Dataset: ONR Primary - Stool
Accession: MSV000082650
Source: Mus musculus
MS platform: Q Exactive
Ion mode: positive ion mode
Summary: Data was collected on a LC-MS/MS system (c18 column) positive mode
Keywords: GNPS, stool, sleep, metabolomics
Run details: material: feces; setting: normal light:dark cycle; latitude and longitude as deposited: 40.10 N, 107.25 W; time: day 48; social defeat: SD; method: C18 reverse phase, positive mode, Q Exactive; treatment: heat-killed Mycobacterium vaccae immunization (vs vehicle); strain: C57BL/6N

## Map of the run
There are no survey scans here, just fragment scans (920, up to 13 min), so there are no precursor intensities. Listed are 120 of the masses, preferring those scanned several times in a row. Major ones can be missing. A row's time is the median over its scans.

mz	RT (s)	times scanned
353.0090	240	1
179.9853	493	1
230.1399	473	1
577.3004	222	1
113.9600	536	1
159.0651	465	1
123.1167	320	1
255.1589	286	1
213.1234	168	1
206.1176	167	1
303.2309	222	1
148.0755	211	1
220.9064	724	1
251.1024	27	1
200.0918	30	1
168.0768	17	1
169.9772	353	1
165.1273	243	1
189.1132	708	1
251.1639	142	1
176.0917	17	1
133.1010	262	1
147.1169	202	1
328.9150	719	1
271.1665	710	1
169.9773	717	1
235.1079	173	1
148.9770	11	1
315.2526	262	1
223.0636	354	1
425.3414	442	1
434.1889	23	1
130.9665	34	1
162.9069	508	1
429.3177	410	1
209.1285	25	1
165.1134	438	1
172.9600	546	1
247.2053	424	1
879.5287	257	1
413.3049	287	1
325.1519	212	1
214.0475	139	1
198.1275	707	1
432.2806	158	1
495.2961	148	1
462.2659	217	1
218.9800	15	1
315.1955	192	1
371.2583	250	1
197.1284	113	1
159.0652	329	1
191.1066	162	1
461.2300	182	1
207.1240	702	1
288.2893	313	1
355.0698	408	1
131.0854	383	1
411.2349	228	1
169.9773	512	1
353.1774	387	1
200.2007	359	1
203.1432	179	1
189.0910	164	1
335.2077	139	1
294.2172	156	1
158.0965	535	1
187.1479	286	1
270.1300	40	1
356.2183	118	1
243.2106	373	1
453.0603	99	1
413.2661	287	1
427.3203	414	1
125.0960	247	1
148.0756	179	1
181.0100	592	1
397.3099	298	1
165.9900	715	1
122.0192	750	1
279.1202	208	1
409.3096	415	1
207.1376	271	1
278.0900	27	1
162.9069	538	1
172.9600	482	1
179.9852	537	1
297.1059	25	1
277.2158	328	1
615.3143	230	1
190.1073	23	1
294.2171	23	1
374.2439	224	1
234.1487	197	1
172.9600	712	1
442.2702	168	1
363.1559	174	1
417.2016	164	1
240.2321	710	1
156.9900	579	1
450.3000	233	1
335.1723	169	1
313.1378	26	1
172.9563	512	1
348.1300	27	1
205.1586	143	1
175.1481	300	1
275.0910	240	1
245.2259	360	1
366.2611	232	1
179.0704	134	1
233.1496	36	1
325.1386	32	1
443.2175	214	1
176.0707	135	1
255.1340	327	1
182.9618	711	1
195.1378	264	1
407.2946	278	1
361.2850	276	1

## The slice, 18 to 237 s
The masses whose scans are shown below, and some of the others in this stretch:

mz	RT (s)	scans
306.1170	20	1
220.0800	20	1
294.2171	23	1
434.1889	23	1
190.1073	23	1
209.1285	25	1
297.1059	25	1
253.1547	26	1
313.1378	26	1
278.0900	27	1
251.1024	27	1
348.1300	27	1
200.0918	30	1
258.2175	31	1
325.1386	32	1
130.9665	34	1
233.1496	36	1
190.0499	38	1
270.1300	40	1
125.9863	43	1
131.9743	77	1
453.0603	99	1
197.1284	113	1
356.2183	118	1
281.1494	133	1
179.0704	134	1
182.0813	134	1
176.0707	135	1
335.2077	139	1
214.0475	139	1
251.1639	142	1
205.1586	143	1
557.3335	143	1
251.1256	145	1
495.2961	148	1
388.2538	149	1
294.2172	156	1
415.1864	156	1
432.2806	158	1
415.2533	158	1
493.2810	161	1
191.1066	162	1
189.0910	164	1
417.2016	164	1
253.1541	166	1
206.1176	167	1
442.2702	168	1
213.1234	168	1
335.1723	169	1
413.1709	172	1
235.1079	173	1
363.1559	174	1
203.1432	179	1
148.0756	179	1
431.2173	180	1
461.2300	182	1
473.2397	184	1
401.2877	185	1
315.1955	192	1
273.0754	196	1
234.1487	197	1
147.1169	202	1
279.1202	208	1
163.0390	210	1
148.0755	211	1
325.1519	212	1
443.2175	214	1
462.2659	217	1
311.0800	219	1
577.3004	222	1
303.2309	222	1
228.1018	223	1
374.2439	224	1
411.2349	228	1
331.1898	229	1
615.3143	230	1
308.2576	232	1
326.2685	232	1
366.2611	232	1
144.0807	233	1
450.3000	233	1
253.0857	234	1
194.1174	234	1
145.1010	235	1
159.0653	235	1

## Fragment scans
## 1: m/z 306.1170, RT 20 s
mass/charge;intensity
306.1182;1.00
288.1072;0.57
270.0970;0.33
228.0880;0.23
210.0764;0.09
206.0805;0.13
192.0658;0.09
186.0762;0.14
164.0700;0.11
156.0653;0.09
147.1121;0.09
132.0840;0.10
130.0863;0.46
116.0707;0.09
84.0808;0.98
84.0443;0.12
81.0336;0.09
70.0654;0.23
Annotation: Losses from the precursor: H2O to 288.1072, 2 H2O to 270.0970, C6H8O6 to 130.0863. Candidate ion formulas, none certain: C12H20NO8+ 0.84. Under C12H20NO8+: assigned product ions: 288.1072 C12H18NO7+, 270.0970 C12H16NO6+, 210.0764 C10H12NO4+, 206.0805 C11H12NO3+, 192.0658 C10H10NO3+, 186.0762 C8H12NO4+, 164.0700 C9H10NO2+, 156.0653 C7H10NO3+, 130.0863 C6H12NO2+, 116.0707 C5H10NO2+, 84.0808 C5H10N+, 84.0443 C4H6NO+, 81.0336 C5H5O+, 70.0654 C4H8N+.

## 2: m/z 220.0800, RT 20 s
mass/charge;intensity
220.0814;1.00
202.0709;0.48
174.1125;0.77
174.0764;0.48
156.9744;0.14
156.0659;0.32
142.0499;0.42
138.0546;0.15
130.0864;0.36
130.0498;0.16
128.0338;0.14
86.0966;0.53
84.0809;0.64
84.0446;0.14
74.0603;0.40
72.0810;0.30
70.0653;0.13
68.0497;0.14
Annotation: Losses from the precursor: H2O to 202.0709. By mass alone: 174.0764 C7H12NO4+, 156.0659 C7H10NO3+, 142.0499 C6H8NO3+, 130.0864 C6H12NO2+, 130.0498 C5H8NO3+, 128.0338 C5H6NO3+, 86.0966 C5H12N+, 84.0809 C5H10N+, 84.0446 C4H6NO+, 74.0603 C3H8NO+, 72.0810 C4H10N+, 70.0653 C4H8N+, 68.0497 C4H6N+. Possible markers: 86.0966 (leucine or isoleucine immonium), 84.0809 (lysine or pipecolate immonium), 84.0446 (glutamate or glutamine fragment).

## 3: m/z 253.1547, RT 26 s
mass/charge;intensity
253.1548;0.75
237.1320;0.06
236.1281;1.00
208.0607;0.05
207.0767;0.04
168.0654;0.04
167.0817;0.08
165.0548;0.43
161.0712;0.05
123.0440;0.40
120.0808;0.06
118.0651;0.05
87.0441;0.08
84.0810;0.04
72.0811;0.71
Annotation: The ion is C13H21N2O3+. Class: Phenols.
Fragment ions:
- m/z 72.0811 C4H10N+
- m/z 84.0810 C5H10N+
- m/z 87.0441 C4H7O2+
- m/z 118.0651 C8H8N+
- m/z 120.0808 C8H10N+
- m/z 123.0440 C7H7O2+
- m/z 165.0548 C9H9O3+ (loss of C4H12N2)
- m/z 167.0817 C8H11N2O2+ (loss of C5H10O)
- m/z 236.1281 C13H18NO3+ (loss of NH3)
- m/z 253.1548 precursor

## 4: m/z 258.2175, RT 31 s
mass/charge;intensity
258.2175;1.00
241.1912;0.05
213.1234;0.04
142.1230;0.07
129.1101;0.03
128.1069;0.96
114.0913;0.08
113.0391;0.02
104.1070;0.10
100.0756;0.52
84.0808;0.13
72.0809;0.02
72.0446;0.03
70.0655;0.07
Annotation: Likely formula C13H27N3O2 ([M+H]+, ion C13H28N3O2+).
Fragment ions:
- m/z 70.0655 C4H8N+
- m/z 84.0808 C5H10N+
- m/z 100.0756 C5H10NO+
- m/z 104.1070 C5H14NO+
- m/z 114.0913 C6H12NO+
- m/z 128.1069 C7H14NO+
- m/z 142.1230 C8H16NO+
- m/z 241.1912 C13H25N2O2+ (loss of NH3)
- m/z 258.2175 precursor
Candidates for C13H27N3O2 [M+H]+, with the chance of each:
- CCCC(=O)NCCCCNCCCNC(C)=O (in silico): 0.12
- CCCC(=O)NCCCNCCCCNC(C)=O (in silico): 0.07
- other: 0.81

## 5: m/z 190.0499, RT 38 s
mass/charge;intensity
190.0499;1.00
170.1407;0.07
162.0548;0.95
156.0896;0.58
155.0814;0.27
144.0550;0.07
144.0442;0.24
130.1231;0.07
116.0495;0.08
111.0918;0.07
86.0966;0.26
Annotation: Likely formula C10H7NO3 ([M+H]+, ion C10H8NO3+).
Fragment ions:
- m/z 116.0495 C8H6N+ (loss of C2H2O3)
- m/z 144.0442 C9H6NO+ (loss of CH2O2)
- m/z 162.0548 C9H8NO2+ (loss of CO)
- m/z 190.0499 precursor
Candidates for C10H7NO3 [M+H]+, with the chance of each:
- 8-hydroxy-2-quinolinecarboxylic acid, O=C(O)c1ccc2cccc(O)c2n1: 0.18
- Kynurenic acid, O=C(O)c1cc(=O)c2ccccc2[nH]1: 0.13
- (1-oxo-2H-isoquinolin-6-yl) formate, O=COc1ccc2c(=O)[nH]ccc2c1: 0.03
- other: 0.66

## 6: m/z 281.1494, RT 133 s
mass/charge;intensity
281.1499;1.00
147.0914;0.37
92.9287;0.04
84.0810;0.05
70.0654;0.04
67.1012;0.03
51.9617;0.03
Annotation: The ion is C14H21N2O4+.
Fragment ions:
- m/z 70.0654 C4H8N+
- m/z 84.0810 C5H10N+
- m/z 147.0914 C9H11N2+
- m/z 281.1499 precursor

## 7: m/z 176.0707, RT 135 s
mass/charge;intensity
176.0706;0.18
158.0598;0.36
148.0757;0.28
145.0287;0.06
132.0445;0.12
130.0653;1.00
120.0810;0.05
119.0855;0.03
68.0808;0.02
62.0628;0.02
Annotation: Likely formula C10H9NO2 ([M+H]+, ion C10H10NO2+).
Fragment ions:
- m/z 120.0810 C8H10N+ (loss of C2O2)
- m/z 130.0653 C9H8N+ (loss of CH2O2)
- m/z 132.0445 C8H6NO+ (loss of C2H4O)
- m/z 145.0287 C9H5O2+ (loss of CH5N)
- m/z 148.0757 C9H10NO+ (loss of CO)
- m/z 158.0598 C10H8NO+ (loss of H2O)
- m/z 176.0706 precursor

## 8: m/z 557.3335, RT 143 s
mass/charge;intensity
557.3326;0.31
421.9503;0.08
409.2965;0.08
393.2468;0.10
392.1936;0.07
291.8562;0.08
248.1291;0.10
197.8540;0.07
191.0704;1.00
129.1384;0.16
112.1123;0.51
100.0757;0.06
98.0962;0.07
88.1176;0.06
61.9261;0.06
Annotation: Likely formula C30H44N4O6 ([M+H]+, ion C30H45N4O6+).
Fragment ions:
- m/z 98.0962 C6H12N+
- m/z 100.0757 C5H10NO+
- m/z 112.1123 C7H14N+
- m/z 129.1384 C7H17N2+
- m/z 191.0704 C11H11O3+
- m/z 248.1291 C14H18NO3+
- m/z 393.2468 C29H31N+•
- m/z 557.3326 precursor

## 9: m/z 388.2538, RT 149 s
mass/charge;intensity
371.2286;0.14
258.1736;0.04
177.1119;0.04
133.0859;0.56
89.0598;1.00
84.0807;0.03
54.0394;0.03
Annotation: [M+NH4]+ of C16H34O9: Octaethylene glycol, OCCOCCOCCOCCOCCOCCOCCOCCO. Class: Organooxygen compounds.
Fragment ions:
- m/z 89.0598 C4H9O2+ (*CCOCCO)
- m/z 133.0859 C6H13O3+ (*CCOCCOCCO)
- m/z 177.1119 C8H17O4+ (*CCOCCOCCOCCO)
- m/z 371.2286 C16H35O9+ (loss of NH3)
Candidates for C16H34O9 [M+NH4]+, with the chance of each:
- Octaethylene glycol, OCCOCCOCCOCCOCCOCCOCCOCCO: 0.90
- other: 0.10

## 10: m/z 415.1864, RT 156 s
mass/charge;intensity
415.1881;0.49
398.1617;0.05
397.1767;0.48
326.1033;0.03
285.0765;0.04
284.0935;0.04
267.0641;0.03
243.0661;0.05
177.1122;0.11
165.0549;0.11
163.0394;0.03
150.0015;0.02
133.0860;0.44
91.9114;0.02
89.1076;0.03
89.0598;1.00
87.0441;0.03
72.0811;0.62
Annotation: The ion is C22H27N2O6+.
Fragment ions:
- m/z 72.0811 C4H10N+
- m/z 165.0549 C9H9O3+
- m/z 243.0661 C14H11O4+
- m/z 285.0765 C16H13O5+
- m/z 397.1767 C22H25N2O5+ (loss of H2O)
- m/z 415.1881 precursor

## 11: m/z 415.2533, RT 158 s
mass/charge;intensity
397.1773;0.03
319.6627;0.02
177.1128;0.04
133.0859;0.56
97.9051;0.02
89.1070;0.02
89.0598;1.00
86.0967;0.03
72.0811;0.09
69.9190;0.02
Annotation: [M+H]+ of C18H38O10: Nonaethylene glycol, OCCOCCOCCOCCOCCOCCOCCOCCOCCO. Class: Organooxygen compounds.
Fragment ions:
- m/z 89.0598 C4H9O2+ (*CCOCCO)
- m/z 133.0859 C6H13O3+ (*CCOCCOCCO)
- m/z 177.1128 C8H17O4+ (*CCOCCOCCOCCO)
Candidates for C18H38O10 [M+H]+, with the chance of each:
- Nonaethylene glycol, OCCOCCOCCOCCOCCOCCOCCOCCOCCO: 0.90
- other: 0.10

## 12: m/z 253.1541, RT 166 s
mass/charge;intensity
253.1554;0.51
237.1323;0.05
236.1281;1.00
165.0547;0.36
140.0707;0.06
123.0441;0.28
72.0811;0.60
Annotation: The ion is C13H21N2O3+. Class: Phenols.
Fragment ions:
- m/z 72.0811 C4H10N+
- m/z 123.0441 C7H7O2+
- m/z 140.0707 C7H10NO2+
- m/z 165.0547 C9H9O3+ (loss of C4H12N2)
- m/z 236.1281 C13H18NO3+ (loss of NH3)
- m/z 253.1554 precursor

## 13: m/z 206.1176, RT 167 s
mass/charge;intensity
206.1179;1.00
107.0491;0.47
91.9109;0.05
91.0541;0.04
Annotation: The ion is C12H16NO2+.
Fragment ions:
- m/z 91.0541 C7H7+
- m/z 107.0491 C7H7O+ (loss of C5H9NO)
- m/z 206.1179 precursor

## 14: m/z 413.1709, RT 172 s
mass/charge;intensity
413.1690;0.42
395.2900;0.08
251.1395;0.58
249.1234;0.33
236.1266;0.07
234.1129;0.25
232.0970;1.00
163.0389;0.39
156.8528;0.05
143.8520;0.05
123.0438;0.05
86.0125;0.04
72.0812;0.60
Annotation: Best ion formula, uncertain: C22H25N2O6+.
Fragment ions:
- m/z 72.0812 C4H10N+
- m/z 123.0438 C7H7O2+
- m/z 163.0389 C9H7O3+
- m/z 232.0970 C13H14NO3+
- m/z 234.1129 C13H16NO3+
- m/z 249.1234 C13H17N2O3+
- m/z 251.1395 C13H19N2O3+
- m/z 413.1690 precursor
Candidates for C22H24N2O6 [M+H]+, with the chance of each:
- Dicaffeoylputrescine, O=C(C=Cc1ccc(O)c(O)c1)NCCCCNC(=O)C=Cc1ccc(O)c(O)c1: 0.38
- other: 0.62

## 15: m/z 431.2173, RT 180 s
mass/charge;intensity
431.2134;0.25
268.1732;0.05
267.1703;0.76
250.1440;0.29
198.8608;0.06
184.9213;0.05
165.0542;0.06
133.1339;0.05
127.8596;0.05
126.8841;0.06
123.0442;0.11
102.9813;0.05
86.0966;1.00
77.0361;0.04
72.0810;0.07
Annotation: Likely formula C23H30N2O6 ([M+H]+, ion C23H31N2O6+). Class: Phenols.
Fragment ions:
- m/z 72.0810 C4H10N+
- m/z 86.0966 C5H12N+
- m/z 123.0442 C7H7O2+
- m/z 133.1339 C6H17N2O+
- m/z 165.0542 C9H9O3+
- m/z 250.1440 C14H20NO3+
- m/z 267.1703 C14H23N2O3+
- m/z 431.2134 precursor
Candidates for C23H30N2O6 [M+H]+, with the chance of each:
- O=C(CCc1ccc(O)c(O)c1)NCCCCCNC(=O)CCc1ccc(O)c(O)c1 (in silico): 0.20
- other: 0.80

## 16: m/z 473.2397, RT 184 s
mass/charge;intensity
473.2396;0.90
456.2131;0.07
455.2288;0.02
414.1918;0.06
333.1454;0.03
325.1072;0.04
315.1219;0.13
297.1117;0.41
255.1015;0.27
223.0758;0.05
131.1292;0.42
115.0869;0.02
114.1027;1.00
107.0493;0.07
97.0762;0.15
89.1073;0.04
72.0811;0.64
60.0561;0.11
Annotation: Likely formula C24H32N4O6 ([M+H]+, ion C24H33N4O6+).
Fragment ions:
- m/z 72.0811 C4H10N+
- m/z 89.1073 C4H13N2+
- m/z 97.0762 C5H9N2+
- m/z 107.0493 C7H7O+
- m/z 114.1027 C5H12N3+
- m/z 131.1292 C5H15N4+
- m/z 223.0758 C15H11O2+
- m/z 255.1015 C16H15O3+
- m/z 297.1117 C18H17O4+
- m/z 315.1219 C18H19O5+
- m/z 325.1072 C19H17O5+
- m/z 414.1918 C23H28NO6+ (loss of CH5N3)
- m/z 456.2131 C24H30N3O6+ (loss of NH3)
- m/z 473.2396 precursor

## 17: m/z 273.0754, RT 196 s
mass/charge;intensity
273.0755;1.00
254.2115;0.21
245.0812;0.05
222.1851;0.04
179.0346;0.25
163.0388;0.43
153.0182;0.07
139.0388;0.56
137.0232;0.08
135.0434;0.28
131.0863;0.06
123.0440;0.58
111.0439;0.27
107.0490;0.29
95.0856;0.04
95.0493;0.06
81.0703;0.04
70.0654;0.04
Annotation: Likely formula C15H12O5 ([M+H]+, ion C15H13O5+).
Fragment ions:
- m/z 95.0493 C6H7O+
- m/z 107.0490 C7H7O+
- m/z 111.0439 C6H7O2+
- m/z 123.0440 C7H7O2+
- m/z 135.0434 C8H7O2+
- m/z 137.0232 C7H5O3+
- m/z 139.0388 C7H7O3+
- m/z 153.0182 C7H5O4+
- m/z 163.0388 C9H7O3+
- m/z 179.0346 C9H7O4+ (loss of C6H6O)
- m/z 245.0812 C14H13O4+ (loss of CO)
- m/z 273.0755 precursor
Candidates for C15H12O5 [M+H]+, with the chance of each:
- BIDD:ER0071, O=C1c2c(O)cc(O)cc2OCC1c1ccc(O)cc1: 0.10
- 6-Hydroxydihydrodaidzein, O=C1c2cc(O)c(O)cc2OCC1c1ccc(O)cc1: 0.06
- 3',4',7-trihydroxyisoflavanone, O=C1c2ccc(O)cc2OCC1c1ccc(O)c(O)c1: 0.06
- 5,7-dihydroxy-3-(4-hydroxyphenyl)-3,4-dihydrochromen-2-one, O=C1Oc2cc(O)cc(O)c2CC1c1ccc(O)cc1: 0.05
- 6,7-dihydroxy-3-(4-hydroxyphenyl)-3,4-dihydrochromen-2-one, O=C1Oc2cc(O)c(O)cc2CC1c1ccc(O)cc1: 0.03
- other: 0.70

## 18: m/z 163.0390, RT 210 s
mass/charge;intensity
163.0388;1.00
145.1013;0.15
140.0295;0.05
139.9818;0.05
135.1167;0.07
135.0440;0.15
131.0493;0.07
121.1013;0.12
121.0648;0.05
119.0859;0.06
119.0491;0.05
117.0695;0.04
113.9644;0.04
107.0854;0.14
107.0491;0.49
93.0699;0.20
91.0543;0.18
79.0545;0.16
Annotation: The ion is C9H7O3+.
Fragment ions:
- m/z 79.0545 C6H7+ (loss of C3O3)
- m/z 91.0543 C7H7+ (loss of C2O3)
- m/z 107.0491 C7H7O+ (loss of C2O2)
- m/z 119.0491 C8H7O+ (loss of CO2)
- m/z 135.0440 C8H7O2+ (loss of CO)
- m/z 163.0388 precursor

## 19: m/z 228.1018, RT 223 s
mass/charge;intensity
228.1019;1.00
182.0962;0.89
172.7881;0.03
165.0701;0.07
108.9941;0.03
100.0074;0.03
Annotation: Likely formula C14H13NO2 ([M+H]+, ion C14H14NO2+).
Fragment ions:
- m/z 165.0701 C13H9+ (loss of CH5NO2)
- m/z 182.0962 C13H12N+ (loss of CH2O2)
- m/z 228.1019 precursor
Candidates for C14H13NO2 [M+H]+, with the chance of each:
- 2-[4-(3-aminophenyl)phenyl]acetic acid, Nc1cccc(-c2ccc(CC(=O)O)cc2)c1: 0.07
- 2-(2-amino-4-phenylphenyl)acetic acid, Nc1cc(-c2ccccc2)ccc1CC(=O)O: 0.04
- other: 0.89

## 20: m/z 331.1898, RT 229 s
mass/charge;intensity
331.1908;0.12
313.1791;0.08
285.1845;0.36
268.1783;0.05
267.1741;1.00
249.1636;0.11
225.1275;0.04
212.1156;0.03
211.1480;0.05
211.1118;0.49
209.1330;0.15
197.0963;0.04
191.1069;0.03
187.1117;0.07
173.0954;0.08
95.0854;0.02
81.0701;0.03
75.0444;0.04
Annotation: Tentatively 15-Hydroxy-7-oxodehydroabietic acid, CC(C)(O)c1ccc2c(c1)C(=O)CC1C(C)(C(=O)O)CCCC21C or a related isomer (C20H26O4, [M+H]+). Class: Prenol lipids.
Fragment ions:
- m/z 75.0444 C3H7O2+
- m/z 173.0954 C12H13O+
- m/z 187.1117 C13H15O+
- m/z 197.0963 C14H13O+
- m/z 209.1330 C16H17+
- m/z 211.1118 C15H15O+
- m/z 211.1480 C16H19+
- m/z 225.1275 C16H17O+
- m/z 249.1636 C19H21+
- m/z 267.1741 C19H23O+ (loss of CH2O2 + H2O)
- m/z 285.1845 C19H25O2+ (loss of CH2O2)
- m/z 313.1791 C20H25O3+ (loss of H2O)
- m/z 331.1908 precursor
Candidates for C20H26O4 [M+H]+, with the chance of each:
- 15-Hydroxy-7-oxodehydroabietic acid, CC(C)(O)c1ccc2c(c1)C(=O)CC1C(C)(C(=O)O)CCCC21C: 0.24
- C=C(CO)c1ccc2c(c1)C(O)CC1C(C)(C(=O)O)CCCC21C: 0.12
- other: 0.64

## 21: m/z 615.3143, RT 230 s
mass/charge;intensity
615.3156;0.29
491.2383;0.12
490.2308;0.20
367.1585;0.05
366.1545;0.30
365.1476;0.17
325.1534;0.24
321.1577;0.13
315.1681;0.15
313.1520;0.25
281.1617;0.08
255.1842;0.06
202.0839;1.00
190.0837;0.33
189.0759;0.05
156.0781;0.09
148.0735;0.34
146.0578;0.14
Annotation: Tentatively Urobilinogen, CCC1=C(C)C(Cc2[nH]c(Cc3[nH]c(CC4NC(=O)C(C)=C4CC)c(C)c3CCC(=O)O)c(CCC(=O)O)c2C)NC1=O (C33H44N4O6, [M+Na]+). Class: Tetrapyrroles and derivatives.
Fragment ions:
- m/z 146.0578 C7H9NNaO+
- m/z 148.0735 C7H11NNaO+
- m/z 156.0781 C9H11NNa+
- m/z 189.0759 C8H13O5+
- m/z 190.0837 C9H13NNaO2+
- m/z 202.0839 C10H13NNaO2+
- m/z 255.1842 C15H24N2Na+
- m/z 315.1681 C16H24N2NaO3+
- m/z 321.1577 C18H22N2NaO2+
- m/z 325.1534 C17H22N2NaO3+
- m/z 365.1476 C19H22N2NaO4+
- m/z 490.2308 C26H33N3NaO5+
- m/z 491.2383 C26H34N3NaO5+•
- m/z 615.3156 precursor
Candidates for C33H44N4O6 [M+Na]+, with the chance of each:
- Urobilinogen, CCC1=C(C)C(Cc2[nH]c(Cc3[nH]c(CC4NC(=O)C(C)=C4CC)c(C)c3CCC(=O)O)c(CCC(=O)O)c2C)NC1=O: 0.63
- CCC1=C(C)C(Cc2[nH]c(Cc3[nH]c(CC4NC(=O)C(CC)=C4C)c(C)c3CCC(=O)O)c(CCC(=O)O)c2C)NC1=O: 0.04
- other: 0.33

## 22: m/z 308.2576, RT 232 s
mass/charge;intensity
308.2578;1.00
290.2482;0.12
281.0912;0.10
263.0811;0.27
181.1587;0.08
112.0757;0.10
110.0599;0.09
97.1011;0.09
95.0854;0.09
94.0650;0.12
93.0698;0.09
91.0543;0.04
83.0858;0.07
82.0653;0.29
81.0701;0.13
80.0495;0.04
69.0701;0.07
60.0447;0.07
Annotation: The ion is C19H34NO2+. A better scan would help confirm this.
Fragment ions:
- m/z 60.0447 C2H6NO+
- m/z 69.0701 C5H9+
- m/z 80.0495 C5H6N+
- m/z 81.0701 C6H9+
- m/z 82.0653 C5H8N+
- m/z 83.0858 C6H11+
- m/z 91.0543 C7H7+
- m/z 93.0698 C7H9+
- m/z 94.0650 C6H8N+
- m/z 95.0854 C7H11+
- m/z 97.1011 C7H13+
- m/z 110.0599 C6H8NO+
- m/z 112.0757 C6H10NO+
- m/z 181.1587 C12H21O+
- m/z 290.2482 C19H32NO+ (loss of H2O)
- m/z 308.2578 precursor
Candidates for C19H33NO2 [M+H]+, with the chance of each:
- CCC=C(C)C(O)CC(C)C=C1CN2CCCC2C(C)(O)C1: 0.13
- 3-methyl-4-tridecyl-1H-pyrrole-2-carboxylic acid, CCCCCCCCCCCCCc1c[nH]c(C(=O)O)c1C: 0.07
- COC(C(C)C(C)C(O)C1=CCC(C)C=C1)C1CCCN1C: 0.06
- other: 0.74

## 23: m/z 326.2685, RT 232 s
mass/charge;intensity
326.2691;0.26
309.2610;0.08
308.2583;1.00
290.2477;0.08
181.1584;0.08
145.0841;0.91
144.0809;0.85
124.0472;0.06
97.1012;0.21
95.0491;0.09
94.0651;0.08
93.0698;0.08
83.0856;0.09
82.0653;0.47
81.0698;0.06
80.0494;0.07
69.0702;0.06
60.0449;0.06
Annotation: A weak lead: Cer 19:2;O2, C19H35NO3, [M+H]+.
Fragment ions:
- m/z 60.0449 C2H6NO+
- m/z 69.0702 C5H9+
- m/z 80.0494 C5H6N+
- m/z 81.0698 C6H9+
- m/z 82.0653 C5H8N+
- m/z 83.0856 C6H11+
- m/z 93.0698 C7H9+
- m/z 94.0651 C6H8N+
- m/z 95.0491 C6H7O+
- m/z 97.1012 C7H13+
- m/z 144.0809 C10H10N+
- m/z 181.1584 C12H21O+
- m/z 290.2477 C19H32NO+ (loss of 2 H2O)
- m/z 308.2583 C19H34NO2+ (loss of H2O)
- m/z 326.2691 precursor

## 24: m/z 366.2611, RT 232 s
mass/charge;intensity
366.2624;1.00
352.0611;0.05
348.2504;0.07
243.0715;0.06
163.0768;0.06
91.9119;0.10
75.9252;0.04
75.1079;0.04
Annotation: Best ion formula, uncertain: C19H37NNaO4+. A better scan would help confirm this.

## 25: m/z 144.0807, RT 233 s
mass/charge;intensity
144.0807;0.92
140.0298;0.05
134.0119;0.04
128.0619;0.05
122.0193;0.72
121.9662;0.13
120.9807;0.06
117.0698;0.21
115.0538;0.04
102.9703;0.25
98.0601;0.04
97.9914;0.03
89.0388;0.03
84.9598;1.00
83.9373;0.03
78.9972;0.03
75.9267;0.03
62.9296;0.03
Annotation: Best ion formula, uncertain: C10H10N+. This spectrum alone may not be enough to confirm it. Some main peaks are unassigned, so the spectrum may be mixed.

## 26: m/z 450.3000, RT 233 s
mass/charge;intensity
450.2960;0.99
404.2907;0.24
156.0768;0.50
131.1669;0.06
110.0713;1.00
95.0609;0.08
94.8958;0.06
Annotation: By mass alone: 156.0768 C6H10N3O2+, 110.0713 C5H8N3+, 95.0609 C5H7N2+. Possible markers: 110.0713 (histidine immonium).

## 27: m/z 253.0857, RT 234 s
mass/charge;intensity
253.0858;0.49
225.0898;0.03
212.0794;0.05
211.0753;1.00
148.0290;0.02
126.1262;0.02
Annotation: Likely formula C16H12O3 ([M+H]+, ion C16H13O3+).
Fragment ions:
- m/z 211.0753 C14H11O2+ (loss of C2H2O)
- m/z 253.0858 precursor

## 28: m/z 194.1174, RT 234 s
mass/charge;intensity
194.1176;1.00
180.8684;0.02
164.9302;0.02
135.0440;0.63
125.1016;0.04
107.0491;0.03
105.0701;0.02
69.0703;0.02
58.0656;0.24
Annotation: Tentatively (4-carboxyphenyl)methyl-trimethylazanium, C[N+](C)(C)Cc1ccc(C(=O)O)cc1 (C11H16NO2, [M]+).
Fragment ions:
- m/z 58.0656 C3H8N+
- m/z 107.0491 C7H7O+ (loss of C4H9NO)
- m/z 135.0440 C8H7O2+ (loss of C3H9N)
- m/z 194.1176 precursor
Candidates for C11H16NO2 [M]+, with the chance of each:
- (4-carboxyphenyl)methyl-trimethylazanium, C[N+](C)(C)Cc1ccc(C(=O)O)cc1: 0.57
- (3-carboxyphenyl)methyl-trimethylazanium, C[N+](C)(C)Cc1cccc(C(=O)O)c1: 0.06
- other: 0.37

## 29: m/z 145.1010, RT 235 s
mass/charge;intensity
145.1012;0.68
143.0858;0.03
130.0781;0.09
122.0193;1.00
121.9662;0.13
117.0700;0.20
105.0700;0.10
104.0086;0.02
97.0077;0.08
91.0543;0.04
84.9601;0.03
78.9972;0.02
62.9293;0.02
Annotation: The ion is C11H13+. Some main peaks are unassigned, so the spectrum may be mixed.

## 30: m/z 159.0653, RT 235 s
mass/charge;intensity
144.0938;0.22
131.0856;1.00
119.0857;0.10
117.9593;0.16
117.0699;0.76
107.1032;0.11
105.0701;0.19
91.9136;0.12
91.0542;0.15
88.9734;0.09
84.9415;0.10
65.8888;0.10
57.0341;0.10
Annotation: By mass alone: 105.0701 C8H9+, 91.0542 C7H7+, 57.0341 C3H5O+. Possible markers: 91.0542 (benzyl or tropylium).

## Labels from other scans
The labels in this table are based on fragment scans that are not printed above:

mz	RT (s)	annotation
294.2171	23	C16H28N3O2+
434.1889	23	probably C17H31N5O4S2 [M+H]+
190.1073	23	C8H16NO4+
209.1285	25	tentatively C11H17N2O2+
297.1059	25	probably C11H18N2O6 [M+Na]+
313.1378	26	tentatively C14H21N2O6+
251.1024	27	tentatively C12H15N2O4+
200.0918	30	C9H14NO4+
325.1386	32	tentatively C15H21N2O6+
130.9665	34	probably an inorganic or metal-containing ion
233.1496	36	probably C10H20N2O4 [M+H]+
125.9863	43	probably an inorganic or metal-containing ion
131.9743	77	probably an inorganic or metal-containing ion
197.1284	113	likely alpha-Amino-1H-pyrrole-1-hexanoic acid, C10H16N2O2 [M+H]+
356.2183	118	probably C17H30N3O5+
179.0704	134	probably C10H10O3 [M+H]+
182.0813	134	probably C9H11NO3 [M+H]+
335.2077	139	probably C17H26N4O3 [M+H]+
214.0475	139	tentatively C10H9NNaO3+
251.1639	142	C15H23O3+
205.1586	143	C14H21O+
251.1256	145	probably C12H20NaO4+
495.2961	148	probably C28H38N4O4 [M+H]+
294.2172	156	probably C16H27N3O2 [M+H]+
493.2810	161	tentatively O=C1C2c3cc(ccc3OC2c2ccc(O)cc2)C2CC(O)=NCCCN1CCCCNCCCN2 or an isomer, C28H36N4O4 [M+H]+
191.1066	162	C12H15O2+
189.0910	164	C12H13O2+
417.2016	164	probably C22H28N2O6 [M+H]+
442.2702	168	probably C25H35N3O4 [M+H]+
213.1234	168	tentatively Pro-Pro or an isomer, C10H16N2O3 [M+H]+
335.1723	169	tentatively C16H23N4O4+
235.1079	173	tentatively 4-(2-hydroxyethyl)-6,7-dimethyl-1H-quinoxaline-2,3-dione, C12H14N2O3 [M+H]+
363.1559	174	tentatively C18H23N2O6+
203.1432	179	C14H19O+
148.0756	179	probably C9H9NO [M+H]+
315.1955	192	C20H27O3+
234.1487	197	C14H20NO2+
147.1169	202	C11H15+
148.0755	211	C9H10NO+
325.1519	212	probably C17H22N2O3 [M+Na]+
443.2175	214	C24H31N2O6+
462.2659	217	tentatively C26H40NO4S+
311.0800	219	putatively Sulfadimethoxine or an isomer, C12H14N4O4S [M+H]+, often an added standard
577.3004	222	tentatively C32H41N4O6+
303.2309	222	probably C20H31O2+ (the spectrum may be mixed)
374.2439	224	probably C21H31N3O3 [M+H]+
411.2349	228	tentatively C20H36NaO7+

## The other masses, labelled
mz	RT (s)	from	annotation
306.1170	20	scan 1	unknown
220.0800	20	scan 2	unknown
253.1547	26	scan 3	C13H21N2O3+
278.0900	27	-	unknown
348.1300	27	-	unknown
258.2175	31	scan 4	probably C13H27N3O2 [M+H]+
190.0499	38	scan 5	probably C10H7NO3 [M+H]+
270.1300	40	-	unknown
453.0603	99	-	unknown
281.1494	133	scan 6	C14H21N2O4+
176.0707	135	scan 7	probably C10H9NO2 [M+H]+
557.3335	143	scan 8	probably C30H44N4O6 [M+H]+
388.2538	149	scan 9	Octaethylene glycol, C16H34O9 [M+NH4]+, usually a lab contaminant
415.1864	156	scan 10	C22H27N2O6+
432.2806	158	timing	probably [M+NH4]+ of the molecule that gives 415.2533 (Nonaethylene glycol), usually a lab contaminant
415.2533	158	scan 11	Nonaethylene glycol, C18H38O10 [M+H]+, usually a lab contaminant
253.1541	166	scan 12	C13H21N2O3+
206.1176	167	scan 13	C12H16NO2+
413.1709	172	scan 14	tentatively C22H25N2O6+
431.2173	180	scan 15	probably C23H30N2O6 [M+H]+
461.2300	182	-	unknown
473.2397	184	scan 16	probably C24H32N4O6 [M+H]+
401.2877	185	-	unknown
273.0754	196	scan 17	probably C15H12O5 [M+H]+
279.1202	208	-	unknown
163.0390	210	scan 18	C9H7O3+
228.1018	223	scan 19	probably C14H13NO2 [M+H]+
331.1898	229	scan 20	tentatively 15-Hydroxy-7-oxodehydroabietic acid or an isomer, C20H26O4 [M+H]+
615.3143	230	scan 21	tentatively Urobilinogen, C33H44N4O6 [M+Na]+
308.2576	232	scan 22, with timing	probably [M+H-H2O]+ of the molecule that gives 326.2685 (tentatively Cer 19:2;O2)
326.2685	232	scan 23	tentatively Cer 19:2;O2, C19H35NO3 [M+H]+
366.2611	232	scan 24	tentatively C19H37NNaO4+
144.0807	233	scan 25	tentatively C10H10N+ (the spectrum may be mixed)
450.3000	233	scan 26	unknown
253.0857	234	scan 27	probably C16H12O3 [M+H]+
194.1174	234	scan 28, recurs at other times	tentatively (4-carboxyphenyl)methyl-trimethylazanium, C11H16NO2 [M]+, usually a lab contaminant (perhaps background, or a peak's tail)
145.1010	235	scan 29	probably C11H13+ (the spectrum may be mixed)
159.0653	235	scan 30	unknown

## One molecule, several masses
- At 158 s, 2 masses probably come from one molecule, Nonaethylene glycol (C18H38O10), usually a lab contaminant: 415.2533 [M+H]+ and 432.2806 [M+NH4]+.
- At 232 s, 2 masses probably come from one molecule, tentatively Cer 19:2;O2 (C19H35NO3): 326.2685 [M+H]+ and 308.2576 [M+H-H2O]+.